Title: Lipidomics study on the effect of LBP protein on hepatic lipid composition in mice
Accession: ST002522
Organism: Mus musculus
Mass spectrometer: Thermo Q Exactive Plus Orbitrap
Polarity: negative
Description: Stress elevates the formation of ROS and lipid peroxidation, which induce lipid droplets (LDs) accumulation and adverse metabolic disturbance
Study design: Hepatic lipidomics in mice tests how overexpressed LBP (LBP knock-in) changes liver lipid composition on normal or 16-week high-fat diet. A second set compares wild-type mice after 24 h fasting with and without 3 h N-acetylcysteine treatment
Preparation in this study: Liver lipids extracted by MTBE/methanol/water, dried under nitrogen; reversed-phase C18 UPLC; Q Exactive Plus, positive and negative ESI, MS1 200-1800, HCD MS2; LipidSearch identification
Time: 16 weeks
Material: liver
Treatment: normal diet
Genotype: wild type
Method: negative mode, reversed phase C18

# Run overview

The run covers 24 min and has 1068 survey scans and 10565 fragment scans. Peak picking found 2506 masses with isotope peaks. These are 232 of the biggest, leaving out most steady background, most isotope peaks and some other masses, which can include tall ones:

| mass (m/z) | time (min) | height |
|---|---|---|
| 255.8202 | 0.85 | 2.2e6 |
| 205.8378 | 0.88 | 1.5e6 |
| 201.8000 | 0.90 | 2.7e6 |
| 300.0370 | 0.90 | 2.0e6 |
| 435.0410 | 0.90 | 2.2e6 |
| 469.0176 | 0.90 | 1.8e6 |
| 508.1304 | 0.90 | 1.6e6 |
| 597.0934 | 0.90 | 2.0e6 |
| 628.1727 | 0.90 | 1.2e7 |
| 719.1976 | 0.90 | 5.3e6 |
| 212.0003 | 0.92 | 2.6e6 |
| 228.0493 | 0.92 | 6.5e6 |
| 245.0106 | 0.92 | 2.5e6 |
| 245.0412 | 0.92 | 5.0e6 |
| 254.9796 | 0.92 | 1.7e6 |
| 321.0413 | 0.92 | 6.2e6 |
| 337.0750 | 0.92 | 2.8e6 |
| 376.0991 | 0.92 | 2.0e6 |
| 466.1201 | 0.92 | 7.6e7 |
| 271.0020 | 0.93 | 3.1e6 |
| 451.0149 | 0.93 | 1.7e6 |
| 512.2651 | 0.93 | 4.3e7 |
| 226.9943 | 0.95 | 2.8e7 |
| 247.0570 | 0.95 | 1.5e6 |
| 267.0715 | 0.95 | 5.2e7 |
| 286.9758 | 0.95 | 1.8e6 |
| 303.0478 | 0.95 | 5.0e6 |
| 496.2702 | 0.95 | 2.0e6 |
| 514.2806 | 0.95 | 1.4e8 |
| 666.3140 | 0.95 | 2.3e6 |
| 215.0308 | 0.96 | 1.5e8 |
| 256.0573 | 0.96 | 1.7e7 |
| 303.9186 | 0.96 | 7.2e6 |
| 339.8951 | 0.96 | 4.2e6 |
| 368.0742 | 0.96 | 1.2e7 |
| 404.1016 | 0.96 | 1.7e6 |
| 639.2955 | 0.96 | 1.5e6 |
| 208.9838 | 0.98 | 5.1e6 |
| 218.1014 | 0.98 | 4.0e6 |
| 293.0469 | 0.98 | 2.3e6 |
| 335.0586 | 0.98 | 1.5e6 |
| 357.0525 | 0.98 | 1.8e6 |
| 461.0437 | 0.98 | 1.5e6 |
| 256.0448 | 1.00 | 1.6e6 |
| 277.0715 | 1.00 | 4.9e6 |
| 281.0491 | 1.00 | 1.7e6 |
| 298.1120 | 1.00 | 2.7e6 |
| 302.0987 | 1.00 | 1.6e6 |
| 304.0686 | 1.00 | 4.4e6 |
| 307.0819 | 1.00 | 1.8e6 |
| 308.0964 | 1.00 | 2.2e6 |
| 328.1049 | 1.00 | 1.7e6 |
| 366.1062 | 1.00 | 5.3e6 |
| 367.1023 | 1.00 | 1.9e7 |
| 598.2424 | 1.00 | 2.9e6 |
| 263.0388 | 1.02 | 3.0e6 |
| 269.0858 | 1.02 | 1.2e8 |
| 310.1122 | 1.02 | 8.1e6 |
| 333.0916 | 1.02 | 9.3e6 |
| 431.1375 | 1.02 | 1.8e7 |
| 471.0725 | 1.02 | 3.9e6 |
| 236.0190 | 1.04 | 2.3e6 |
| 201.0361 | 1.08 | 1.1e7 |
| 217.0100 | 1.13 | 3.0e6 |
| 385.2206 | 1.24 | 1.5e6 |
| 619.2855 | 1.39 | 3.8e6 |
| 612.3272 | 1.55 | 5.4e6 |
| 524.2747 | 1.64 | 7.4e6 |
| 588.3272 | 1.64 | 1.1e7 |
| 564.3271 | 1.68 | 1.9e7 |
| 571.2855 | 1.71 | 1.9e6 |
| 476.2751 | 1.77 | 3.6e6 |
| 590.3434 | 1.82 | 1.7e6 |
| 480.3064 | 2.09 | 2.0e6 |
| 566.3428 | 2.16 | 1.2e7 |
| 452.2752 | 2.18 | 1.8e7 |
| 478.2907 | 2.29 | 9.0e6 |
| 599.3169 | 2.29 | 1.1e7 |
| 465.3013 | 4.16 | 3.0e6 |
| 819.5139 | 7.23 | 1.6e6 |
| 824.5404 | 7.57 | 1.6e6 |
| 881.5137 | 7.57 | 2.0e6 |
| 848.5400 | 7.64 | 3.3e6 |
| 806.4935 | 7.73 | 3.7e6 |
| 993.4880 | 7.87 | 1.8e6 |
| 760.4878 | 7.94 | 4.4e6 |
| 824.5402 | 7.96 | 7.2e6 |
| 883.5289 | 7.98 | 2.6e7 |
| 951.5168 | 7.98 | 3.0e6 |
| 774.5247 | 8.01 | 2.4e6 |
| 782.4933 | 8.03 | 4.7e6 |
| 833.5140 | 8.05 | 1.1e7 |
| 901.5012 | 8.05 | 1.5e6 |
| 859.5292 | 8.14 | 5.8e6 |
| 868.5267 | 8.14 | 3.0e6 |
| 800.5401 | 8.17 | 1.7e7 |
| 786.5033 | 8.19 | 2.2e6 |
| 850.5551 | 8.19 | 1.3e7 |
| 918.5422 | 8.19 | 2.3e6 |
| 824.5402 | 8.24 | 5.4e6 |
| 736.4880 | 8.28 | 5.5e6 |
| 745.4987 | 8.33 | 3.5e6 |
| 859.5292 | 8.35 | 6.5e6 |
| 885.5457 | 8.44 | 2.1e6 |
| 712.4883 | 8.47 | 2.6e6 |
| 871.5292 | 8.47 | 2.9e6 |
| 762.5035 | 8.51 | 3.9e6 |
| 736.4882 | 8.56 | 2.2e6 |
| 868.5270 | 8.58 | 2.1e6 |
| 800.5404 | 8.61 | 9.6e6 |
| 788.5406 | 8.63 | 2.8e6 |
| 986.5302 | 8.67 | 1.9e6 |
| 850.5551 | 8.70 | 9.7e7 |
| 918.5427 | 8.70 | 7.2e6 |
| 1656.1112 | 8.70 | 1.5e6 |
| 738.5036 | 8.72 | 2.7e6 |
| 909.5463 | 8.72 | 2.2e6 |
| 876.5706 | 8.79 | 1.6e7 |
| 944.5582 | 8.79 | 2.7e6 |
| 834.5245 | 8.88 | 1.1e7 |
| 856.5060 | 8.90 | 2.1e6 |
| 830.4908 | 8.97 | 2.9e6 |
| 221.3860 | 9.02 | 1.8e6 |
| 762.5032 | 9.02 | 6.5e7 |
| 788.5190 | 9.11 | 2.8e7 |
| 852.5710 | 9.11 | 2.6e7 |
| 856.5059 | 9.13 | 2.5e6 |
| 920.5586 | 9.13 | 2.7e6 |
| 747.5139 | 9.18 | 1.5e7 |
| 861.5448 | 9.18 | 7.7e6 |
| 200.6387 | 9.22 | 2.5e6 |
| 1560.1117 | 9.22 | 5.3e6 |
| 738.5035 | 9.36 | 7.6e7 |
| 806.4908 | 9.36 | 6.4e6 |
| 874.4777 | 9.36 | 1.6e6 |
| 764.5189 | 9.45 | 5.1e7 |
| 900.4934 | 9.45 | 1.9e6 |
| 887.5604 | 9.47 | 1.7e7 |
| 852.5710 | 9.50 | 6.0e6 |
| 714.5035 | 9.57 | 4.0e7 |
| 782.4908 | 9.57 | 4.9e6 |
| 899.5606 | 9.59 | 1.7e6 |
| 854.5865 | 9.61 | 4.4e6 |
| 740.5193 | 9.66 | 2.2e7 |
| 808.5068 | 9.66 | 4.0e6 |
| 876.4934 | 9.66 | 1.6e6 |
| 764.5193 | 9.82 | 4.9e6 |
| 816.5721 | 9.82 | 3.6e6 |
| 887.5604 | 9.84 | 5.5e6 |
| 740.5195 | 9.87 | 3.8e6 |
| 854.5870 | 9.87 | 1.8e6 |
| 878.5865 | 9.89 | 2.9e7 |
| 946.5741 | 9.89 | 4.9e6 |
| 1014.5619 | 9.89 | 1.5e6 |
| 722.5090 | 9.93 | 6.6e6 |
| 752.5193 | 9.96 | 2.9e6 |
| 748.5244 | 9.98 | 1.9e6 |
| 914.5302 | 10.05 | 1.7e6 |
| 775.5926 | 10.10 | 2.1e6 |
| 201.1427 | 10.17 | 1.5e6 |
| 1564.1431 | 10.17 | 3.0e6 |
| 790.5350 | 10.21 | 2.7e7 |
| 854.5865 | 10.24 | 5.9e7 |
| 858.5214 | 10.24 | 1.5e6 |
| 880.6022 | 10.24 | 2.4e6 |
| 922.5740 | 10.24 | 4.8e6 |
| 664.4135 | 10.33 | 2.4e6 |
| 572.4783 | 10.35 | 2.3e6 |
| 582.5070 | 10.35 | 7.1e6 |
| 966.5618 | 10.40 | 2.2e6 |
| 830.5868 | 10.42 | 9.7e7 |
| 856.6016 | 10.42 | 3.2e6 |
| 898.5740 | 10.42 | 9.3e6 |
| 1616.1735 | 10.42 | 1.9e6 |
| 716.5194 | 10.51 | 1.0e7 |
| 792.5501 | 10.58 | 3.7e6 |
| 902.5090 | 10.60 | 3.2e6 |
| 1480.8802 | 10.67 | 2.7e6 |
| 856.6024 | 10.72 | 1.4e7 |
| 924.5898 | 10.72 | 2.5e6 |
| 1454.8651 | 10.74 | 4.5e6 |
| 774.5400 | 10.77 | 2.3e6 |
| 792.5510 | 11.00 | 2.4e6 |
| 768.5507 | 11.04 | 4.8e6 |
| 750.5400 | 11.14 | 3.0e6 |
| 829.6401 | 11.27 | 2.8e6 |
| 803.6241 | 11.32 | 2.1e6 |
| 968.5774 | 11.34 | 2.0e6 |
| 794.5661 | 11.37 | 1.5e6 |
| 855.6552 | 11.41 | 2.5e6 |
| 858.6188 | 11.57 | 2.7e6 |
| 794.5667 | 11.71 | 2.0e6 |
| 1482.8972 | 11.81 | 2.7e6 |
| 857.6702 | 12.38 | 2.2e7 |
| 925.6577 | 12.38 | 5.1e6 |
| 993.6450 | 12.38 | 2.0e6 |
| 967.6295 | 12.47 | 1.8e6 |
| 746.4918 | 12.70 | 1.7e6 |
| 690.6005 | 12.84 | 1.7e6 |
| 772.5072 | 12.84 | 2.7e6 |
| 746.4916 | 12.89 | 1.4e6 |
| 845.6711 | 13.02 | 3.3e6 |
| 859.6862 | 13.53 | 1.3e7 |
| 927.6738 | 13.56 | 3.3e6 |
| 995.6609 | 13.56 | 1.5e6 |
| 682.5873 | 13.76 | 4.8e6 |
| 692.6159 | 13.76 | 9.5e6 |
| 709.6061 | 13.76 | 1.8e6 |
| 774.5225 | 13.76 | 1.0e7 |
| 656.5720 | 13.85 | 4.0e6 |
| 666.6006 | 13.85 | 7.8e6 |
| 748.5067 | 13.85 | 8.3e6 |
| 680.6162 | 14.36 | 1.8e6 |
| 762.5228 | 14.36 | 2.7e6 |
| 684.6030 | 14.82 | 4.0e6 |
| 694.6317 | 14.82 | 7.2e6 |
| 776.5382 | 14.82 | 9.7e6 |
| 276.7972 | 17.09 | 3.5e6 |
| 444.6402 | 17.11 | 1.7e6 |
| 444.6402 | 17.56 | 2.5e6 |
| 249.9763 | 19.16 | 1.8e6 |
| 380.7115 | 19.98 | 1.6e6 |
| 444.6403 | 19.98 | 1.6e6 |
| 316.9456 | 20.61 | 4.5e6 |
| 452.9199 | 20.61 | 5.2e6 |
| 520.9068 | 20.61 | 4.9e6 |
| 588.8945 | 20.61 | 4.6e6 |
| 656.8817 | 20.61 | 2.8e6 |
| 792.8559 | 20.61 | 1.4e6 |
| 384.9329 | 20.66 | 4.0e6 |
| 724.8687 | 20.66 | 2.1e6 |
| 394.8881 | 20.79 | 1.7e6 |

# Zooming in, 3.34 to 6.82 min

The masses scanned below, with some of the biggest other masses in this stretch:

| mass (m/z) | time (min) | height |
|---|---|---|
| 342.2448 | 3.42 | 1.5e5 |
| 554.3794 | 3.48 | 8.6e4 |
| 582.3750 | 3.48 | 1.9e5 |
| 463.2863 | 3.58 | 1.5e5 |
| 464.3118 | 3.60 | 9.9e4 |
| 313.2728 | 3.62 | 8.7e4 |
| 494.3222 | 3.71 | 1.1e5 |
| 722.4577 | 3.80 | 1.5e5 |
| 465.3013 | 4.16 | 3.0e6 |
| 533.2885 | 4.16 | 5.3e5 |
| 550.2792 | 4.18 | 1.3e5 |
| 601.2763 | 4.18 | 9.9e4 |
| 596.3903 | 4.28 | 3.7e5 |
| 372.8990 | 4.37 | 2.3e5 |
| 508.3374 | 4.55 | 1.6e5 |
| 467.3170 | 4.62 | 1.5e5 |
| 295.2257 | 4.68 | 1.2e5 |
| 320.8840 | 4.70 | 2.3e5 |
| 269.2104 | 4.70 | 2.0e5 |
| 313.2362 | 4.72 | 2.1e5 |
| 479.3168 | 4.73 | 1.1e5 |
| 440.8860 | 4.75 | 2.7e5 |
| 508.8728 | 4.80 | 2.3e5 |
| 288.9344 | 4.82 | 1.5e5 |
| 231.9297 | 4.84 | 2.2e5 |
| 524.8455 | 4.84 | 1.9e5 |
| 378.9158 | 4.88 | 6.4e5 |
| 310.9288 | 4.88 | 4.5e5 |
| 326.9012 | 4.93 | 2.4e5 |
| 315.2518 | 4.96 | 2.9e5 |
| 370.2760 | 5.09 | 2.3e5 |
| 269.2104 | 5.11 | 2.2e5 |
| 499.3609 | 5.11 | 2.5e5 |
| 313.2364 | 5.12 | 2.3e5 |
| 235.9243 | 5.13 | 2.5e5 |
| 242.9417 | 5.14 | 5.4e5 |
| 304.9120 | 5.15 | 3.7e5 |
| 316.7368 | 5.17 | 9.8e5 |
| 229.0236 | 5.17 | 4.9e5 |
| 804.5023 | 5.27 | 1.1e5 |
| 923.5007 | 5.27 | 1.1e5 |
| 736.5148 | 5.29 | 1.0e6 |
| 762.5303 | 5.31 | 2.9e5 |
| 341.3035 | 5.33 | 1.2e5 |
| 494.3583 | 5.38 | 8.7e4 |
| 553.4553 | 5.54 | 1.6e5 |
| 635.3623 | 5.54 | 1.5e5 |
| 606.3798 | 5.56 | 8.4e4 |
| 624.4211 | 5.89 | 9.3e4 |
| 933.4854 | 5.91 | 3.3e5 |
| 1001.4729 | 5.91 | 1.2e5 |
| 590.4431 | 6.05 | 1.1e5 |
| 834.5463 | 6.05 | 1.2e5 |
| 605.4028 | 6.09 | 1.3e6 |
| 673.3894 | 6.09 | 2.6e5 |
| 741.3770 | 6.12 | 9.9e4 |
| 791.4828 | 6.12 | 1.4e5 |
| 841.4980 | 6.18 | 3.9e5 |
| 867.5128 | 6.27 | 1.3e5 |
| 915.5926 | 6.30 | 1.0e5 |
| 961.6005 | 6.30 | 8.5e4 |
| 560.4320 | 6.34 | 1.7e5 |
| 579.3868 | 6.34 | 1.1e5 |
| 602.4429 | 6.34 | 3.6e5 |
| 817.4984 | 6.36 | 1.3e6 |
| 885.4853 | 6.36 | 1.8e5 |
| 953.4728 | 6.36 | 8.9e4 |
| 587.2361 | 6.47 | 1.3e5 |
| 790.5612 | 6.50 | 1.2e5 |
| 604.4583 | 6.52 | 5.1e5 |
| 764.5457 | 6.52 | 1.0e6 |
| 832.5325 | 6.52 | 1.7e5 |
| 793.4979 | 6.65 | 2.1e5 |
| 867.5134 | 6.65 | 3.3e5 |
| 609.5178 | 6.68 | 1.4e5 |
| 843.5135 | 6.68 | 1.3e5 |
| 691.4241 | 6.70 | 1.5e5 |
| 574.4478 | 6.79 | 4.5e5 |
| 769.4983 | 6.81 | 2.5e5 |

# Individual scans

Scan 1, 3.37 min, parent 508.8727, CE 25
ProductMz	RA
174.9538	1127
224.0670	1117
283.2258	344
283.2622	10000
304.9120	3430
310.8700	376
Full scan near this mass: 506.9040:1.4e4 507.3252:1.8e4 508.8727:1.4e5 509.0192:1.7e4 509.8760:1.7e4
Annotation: Reads as inorganic or metal-containing ion. This scan alone may not settle the call.

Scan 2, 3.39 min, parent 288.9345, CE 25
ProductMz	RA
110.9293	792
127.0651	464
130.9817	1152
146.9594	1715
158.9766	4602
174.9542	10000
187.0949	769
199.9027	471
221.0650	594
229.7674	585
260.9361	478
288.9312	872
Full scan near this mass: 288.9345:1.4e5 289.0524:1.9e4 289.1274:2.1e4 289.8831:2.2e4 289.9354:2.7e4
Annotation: Reads as inorganic or metal-containing ion.

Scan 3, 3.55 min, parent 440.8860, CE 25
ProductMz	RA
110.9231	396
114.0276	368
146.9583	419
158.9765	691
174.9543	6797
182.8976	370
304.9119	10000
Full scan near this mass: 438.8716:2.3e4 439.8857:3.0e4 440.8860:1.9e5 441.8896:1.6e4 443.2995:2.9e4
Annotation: Reads as inorganic or metal-containing ion. This scan alone may not settle the call.

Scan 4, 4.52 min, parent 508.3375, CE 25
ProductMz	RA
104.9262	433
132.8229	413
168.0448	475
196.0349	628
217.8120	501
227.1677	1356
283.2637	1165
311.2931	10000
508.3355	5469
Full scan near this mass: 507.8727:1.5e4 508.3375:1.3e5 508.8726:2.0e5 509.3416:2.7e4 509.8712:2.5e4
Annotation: A weak lead: LPE 20:0, C25H52NO7P, [M-H]-. This scan alone may not settle the call.
Fragment ions:
168.0448 C11H6NO-
311.2931 C20H39O2-
508.3355 C25H51NO7P- (precursor)

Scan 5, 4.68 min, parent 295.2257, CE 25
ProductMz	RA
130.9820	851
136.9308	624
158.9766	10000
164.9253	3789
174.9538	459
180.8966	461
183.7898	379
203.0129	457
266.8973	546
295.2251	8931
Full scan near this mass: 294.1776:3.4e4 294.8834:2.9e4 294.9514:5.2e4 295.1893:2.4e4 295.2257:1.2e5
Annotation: Reads as inorganic or metal-containing ion. The spectrum may be mixed.

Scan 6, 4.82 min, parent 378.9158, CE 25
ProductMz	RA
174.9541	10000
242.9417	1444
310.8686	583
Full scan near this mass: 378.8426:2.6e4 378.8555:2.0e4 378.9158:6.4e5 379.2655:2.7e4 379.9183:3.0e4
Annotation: Reads as inorganic or metal-containing ion.

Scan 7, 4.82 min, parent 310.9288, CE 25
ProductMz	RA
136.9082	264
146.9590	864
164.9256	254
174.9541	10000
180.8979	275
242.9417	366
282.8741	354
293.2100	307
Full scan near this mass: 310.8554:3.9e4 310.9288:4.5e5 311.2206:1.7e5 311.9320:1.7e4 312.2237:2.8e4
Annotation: Reads as inorganic or metal-containing ion.

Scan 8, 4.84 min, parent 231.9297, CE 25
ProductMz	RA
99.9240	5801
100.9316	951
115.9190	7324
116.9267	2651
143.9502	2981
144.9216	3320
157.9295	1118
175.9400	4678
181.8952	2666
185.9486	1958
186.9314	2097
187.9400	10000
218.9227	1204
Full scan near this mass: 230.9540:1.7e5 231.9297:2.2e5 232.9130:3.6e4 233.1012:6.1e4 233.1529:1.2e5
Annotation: Reads as inorganic or metal-containing ion.

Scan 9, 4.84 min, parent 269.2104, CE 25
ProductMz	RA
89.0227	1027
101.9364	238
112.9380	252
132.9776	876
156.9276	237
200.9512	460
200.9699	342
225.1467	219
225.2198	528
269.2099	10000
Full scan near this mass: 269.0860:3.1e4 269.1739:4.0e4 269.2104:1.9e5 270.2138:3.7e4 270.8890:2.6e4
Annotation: Tentative composition C16H29O3-. This scan alone may not settle the call.

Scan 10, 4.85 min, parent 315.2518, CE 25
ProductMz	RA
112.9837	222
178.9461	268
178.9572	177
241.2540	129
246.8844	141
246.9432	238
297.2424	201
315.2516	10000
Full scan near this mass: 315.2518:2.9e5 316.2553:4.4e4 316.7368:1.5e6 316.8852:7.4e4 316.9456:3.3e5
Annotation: Tentative composition C18H35O4-. This scan alone may not settle the call.

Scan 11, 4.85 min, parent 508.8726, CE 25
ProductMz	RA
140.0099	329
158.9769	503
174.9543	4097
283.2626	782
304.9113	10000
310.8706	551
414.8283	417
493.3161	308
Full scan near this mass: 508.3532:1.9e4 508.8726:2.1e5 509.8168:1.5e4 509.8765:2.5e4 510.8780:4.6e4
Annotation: Reads as inorganic or metal-containing ion.

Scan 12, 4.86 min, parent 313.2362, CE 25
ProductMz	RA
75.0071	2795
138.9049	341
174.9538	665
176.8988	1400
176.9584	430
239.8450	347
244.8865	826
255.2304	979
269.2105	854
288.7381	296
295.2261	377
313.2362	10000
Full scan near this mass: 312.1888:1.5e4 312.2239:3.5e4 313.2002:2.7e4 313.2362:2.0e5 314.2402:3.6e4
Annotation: Tentative composition C18H33O4-.

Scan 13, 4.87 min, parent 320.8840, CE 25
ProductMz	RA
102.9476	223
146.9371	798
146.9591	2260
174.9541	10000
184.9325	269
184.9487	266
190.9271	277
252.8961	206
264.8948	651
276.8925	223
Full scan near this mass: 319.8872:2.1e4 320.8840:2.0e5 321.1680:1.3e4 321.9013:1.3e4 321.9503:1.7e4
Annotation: Reads as inorganic or metal-containing ion.

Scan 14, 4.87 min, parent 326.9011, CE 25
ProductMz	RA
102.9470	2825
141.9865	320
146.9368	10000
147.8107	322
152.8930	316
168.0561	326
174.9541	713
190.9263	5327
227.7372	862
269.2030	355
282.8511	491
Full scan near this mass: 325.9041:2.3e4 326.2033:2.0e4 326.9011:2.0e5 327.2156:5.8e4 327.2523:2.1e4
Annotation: Reads as inorganic or metal-containing ion.

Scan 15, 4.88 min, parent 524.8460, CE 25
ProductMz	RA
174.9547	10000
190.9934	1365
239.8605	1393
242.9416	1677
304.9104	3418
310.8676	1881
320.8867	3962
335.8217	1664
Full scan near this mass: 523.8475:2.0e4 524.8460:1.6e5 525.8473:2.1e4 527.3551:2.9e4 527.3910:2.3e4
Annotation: Reads as inorganic or metal-containing ion.

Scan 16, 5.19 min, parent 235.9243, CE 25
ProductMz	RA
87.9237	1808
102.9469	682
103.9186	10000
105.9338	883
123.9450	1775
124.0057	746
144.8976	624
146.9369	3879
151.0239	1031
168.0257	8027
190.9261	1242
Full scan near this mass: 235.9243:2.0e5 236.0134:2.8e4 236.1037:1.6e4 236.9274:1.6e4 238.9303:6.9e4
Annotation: Reads as inorganic or metal-containing ion.

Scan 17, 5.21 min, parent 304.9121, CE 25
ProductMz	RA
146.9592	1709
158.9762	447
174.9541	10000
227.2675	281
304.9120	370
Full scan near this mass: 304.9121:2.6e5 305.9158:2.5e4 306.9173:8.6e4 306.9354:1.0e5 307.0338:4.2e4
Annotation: Reads as inorganic or metal-containing ion. This scan alone may not settle the call.

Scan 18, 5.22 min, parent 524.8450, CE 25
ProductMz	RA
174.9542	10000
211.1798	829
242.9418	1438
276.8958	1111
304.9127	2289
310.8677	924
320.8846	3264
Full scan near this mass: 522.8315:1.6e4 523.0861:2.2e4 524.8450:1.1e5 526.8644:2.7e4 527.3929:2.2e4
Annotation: Reads as inorganic or metal-containing ion.

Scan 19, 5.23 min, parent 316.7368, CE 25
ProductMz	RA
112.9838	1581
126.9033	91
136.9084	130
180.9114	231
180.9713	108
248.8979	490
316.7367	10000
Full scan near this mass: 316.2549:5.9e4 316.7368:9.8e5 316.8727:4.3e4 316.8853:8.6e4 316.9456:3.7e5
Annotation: Reads as inorganic or metal-containing ion.

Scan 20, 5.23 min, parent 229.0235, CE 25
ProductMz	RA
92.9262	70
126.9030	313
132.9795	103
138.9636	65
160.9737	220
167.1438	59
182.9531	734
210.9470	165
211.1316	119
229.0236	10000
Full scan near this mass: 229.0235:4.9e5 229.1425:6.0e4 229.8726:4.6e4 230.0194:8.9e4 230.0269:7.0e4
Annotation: Reads as inorganic or metal-containing ion.

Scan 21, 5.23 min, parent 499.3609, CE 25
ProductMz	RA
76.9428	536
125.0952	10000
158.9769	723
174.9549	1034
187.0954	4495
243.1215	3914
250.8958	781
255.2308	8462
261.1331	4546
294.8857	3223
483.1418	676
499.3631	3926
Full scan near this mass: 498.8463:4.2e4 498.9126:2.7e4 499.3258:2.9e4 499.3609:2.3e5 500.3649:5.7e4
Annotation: Ranked ion formulas (unconfirmed): C22H52N4O6P- 0.45.

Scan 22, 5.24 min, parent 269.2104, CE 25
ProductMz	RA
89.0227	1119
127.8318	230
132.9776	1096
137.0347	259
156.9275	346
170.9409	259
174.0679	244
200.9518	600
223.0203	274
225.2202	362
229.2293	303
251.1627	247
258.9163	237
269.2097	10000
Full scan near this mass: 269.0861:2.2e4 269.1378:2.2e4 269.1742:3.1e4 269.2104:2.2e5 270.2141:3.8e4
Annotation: The ion is C16H29O3-. This scan alone may not settle the call.

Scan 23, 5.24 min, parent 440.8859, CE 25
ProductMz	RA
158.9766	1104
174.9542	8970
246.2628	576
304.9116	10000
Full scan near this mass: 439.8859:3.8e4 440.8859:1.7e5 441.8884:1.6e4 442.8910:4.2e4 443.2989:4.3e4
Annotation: Reads as inorganic or metal-containing ion. This scan alone may not settle the call.

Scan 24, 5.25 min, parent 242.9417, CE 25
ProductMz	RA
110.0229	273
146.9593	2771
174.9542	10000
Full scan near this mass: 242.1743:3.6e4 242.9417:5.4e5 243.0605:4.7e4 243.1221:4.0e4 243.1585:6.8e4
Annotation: Reads as inorganic or metal-containing ion. This scan alone may not settle the call.

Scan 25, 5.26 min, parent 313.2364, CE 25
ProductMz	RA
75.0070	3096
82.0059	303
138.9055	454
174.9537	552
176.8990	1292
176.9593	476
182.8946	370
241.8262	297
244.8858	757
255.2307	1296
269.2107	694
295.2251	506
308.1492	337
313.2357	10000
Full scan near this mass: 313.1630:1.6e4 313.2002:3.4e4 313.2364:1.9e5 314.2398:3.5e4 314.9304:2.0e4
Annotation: Tentative composition C18H33O4-.

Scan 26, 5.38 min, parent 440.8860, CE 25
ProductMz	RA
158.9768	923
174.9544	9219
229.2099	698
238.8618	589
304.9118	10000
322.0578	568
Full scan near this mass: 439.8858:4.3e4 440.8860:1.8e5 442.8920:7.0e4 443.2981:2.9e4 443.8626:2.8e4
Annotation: Reads as inorganic or metal-containing ion. This scan alone may not settle the call.

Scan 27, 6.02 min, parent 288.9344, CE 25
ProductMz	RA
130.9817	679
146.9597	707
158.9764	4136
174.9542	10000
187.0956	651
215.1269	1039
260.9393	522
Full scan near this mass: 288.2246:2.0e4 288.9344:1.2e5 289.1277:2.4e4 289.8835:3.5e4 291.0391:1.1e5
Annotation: Reads as inorganic or metal-containing ion.

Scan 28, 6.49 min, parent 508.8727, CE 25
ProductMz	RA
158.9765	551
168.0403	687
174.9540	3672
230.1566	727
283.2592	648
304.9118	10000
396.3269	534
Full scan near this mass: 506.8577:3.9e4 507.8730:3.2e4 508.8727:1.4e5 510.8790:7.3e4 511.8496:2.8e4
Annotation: Reads as inorganic or metal-containing ion.

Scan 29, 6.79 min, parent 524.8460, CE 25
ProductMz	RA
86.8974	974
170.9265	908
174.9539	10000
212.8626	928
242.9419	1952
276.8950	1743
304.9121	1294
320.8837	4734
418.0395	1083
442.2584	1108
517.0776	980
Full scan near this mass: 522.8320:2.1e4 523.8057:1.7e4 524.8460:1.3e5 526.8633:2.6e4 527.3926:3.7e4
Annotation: Reads as inorganic or metal-containing ion.

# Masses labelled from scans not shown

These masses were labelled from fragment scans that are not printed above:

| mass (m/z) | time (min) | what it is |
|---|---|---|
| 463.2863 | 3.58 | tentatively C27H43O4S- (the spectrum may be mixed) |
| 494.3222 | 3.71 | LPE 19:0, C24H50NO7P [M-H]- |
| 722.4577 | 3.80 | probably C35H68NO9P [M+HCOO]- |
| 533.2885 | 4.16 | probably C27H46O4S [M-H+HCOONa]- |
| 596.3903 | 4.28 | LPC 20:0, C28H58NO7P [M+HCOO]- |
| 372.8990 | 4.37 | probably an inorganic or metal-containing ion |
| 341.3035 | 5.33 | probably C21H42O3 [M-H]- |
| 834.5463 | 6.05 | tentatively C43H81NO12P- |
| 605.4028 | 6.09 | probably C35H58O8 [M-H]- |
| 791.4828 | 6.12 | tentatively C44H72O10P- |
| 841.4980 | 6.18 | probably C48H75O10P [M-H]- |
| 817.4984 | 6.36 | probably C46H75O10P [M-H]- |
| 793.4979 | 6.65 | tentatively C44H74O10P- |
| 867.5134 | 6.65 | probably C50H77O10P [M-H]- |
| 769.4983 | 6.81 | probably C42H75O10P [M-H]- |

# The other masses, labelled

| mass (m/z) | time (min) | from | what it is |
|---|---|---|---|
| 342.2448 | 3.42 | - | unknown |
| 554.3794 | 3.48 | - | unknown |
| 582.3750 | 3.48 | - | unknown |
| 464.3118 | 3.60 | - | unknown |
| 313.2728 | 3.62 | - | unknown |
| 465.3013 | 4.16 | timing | probably [M-H]- of the molecule that gives 533.2885 (C27H46O4S) |
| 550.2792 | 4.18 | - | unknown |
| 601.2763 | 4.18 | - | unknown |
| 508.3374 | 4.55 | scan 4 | tentatively LPE 20:0, C25H52NO7P [M-H]- |
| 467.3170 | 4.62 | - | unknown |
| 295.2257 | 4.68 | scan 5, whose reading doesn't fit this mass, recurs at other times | unknown (perhaps background, or a peak's tail) |
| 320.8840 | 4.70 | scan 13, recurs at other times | probably an inorganic or metal-containing ion (perhaps background, or a peak's tail) |
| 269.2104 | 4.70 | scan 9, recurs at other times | tentatively C16H29O3- (perhaps background, or a peak's tail) |
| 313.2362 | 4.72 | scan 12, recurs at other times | tentatively C18H33O4- (perhaps background, or a peak's tail) |
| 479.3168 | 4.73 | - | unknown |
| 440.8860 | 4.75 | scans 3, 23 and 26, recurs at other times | probably an inorganic or metal-containing ion (perhaps background, or a peak's tail) |
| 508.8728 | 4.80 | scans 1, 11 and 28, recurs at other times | probably an inorganic or metal-containing ion (perhaps background, or a peak's tail) |
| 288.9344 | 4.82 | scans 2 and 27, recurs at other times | probably an inorganic or metal-containing ion (perhaps background, or a peak's tail) |
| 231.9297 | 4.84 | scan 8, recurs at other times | probably an inorganic or metal-containing ion (perhaps background, or a peak's tail) |
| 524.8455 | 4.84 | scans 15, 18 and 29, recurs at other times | probably an inorganic or metal-containing ion (perhaps background, or a peak's tail) |
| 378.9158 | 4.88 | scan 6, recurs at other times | probably an inorganic or metal-containing ion (perhaps background, or a peak's tail) |
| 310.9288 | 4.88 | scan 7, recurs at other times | probably an inorganic or metal-containing ion (perhaps background, or a peak's tail) |
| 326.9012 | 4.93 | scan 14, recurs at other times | probably an inorganic or metal-containing ion (perhaps background, or a peak's tail) |
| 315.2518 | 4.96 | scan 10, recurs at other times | tentatively C18H35O4- (perhaps background, or a peak's tail) |
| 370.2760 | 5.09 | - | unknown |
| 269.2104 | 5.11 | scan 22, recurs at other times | probably C16H29O3- (perhaps background, or a peak's tail) |
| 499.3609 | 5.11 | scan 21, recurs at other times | unknown (perhaps background, or a peak's tail) |
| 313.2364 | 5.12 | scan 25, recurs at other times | tentatively C18H33O4- (perhaps background, or a peak's tail) |
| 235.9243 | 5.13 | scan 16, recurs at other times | probably an inorganic or metal-containing ion (perhaps background, or a peak's tail) |
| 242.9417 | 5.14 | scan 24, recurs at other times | probably an inorganic or metal-containing ion (perhaps background, or a peak's tail) |
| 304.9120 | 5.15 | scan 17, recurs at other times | probably an inorganic or metal-containing ion (perhaps background, or a peak's tail) |
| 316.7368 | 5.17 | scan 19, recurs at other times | probably an inorganic or metal-containing ion (perhaps background, or a peak's tail) |
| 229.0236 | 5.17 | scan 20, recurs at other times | probably an inorganic or metal-containing ion (perhaps background, or a peak's tail) |
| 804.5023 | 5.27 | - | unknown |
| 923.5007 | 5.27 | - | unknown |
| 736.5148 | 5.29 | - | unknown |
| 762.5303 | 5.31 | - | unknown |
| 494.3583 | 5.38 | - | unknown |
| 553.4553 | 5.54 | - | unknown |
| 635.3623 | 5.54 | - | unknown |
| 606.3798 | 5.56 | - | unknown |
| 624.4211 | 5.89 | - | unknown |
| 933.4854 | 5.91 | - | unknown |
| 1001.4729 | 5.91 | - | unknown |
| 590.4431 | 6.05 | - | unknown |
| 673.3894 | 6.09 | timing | probably [M-H+HCOONa]- of the molecule that gives 605.4028 (C35H58O8) |
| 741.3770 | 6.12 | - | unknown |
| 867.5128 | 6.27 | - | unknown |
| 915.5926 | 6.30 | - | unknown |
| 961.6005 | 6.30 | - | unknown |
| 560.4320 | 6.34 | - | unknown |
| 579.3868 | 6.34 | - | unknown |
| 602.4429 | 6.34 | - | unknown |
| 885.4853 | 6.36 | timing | probably [M-H+HCOONa]- of the molecule that gives 817.4984 (C46H75O10P) |
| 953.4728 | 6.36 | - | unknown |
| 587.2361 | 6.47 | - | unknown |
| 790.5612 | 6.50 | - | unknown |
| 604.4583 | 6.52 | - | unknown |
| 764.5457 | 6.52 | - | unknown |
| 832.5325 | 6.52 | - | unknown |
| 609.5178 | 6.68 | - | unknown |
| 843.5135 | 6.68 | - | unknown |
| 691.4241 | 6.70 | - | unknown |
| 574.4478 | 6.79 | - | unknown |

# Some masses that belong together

- At 4.16 min, 2 masses probably come from one molecule, C27H46O4S: 533.2885 [M-H+HCOONa]- and 465.3013 [M-H]-.
- At 6.09 min, 2 masses probably come from one molecule, C35H58O8: 605.4028 [M-H]- and 673.3894 [M-H+HCOONa]-.
- At 6.36 min, 2 masses probably come from one molecule, C46H75O10P: 817.4984 [M-H]- and 885.4853 [M-H+HCOONa]-.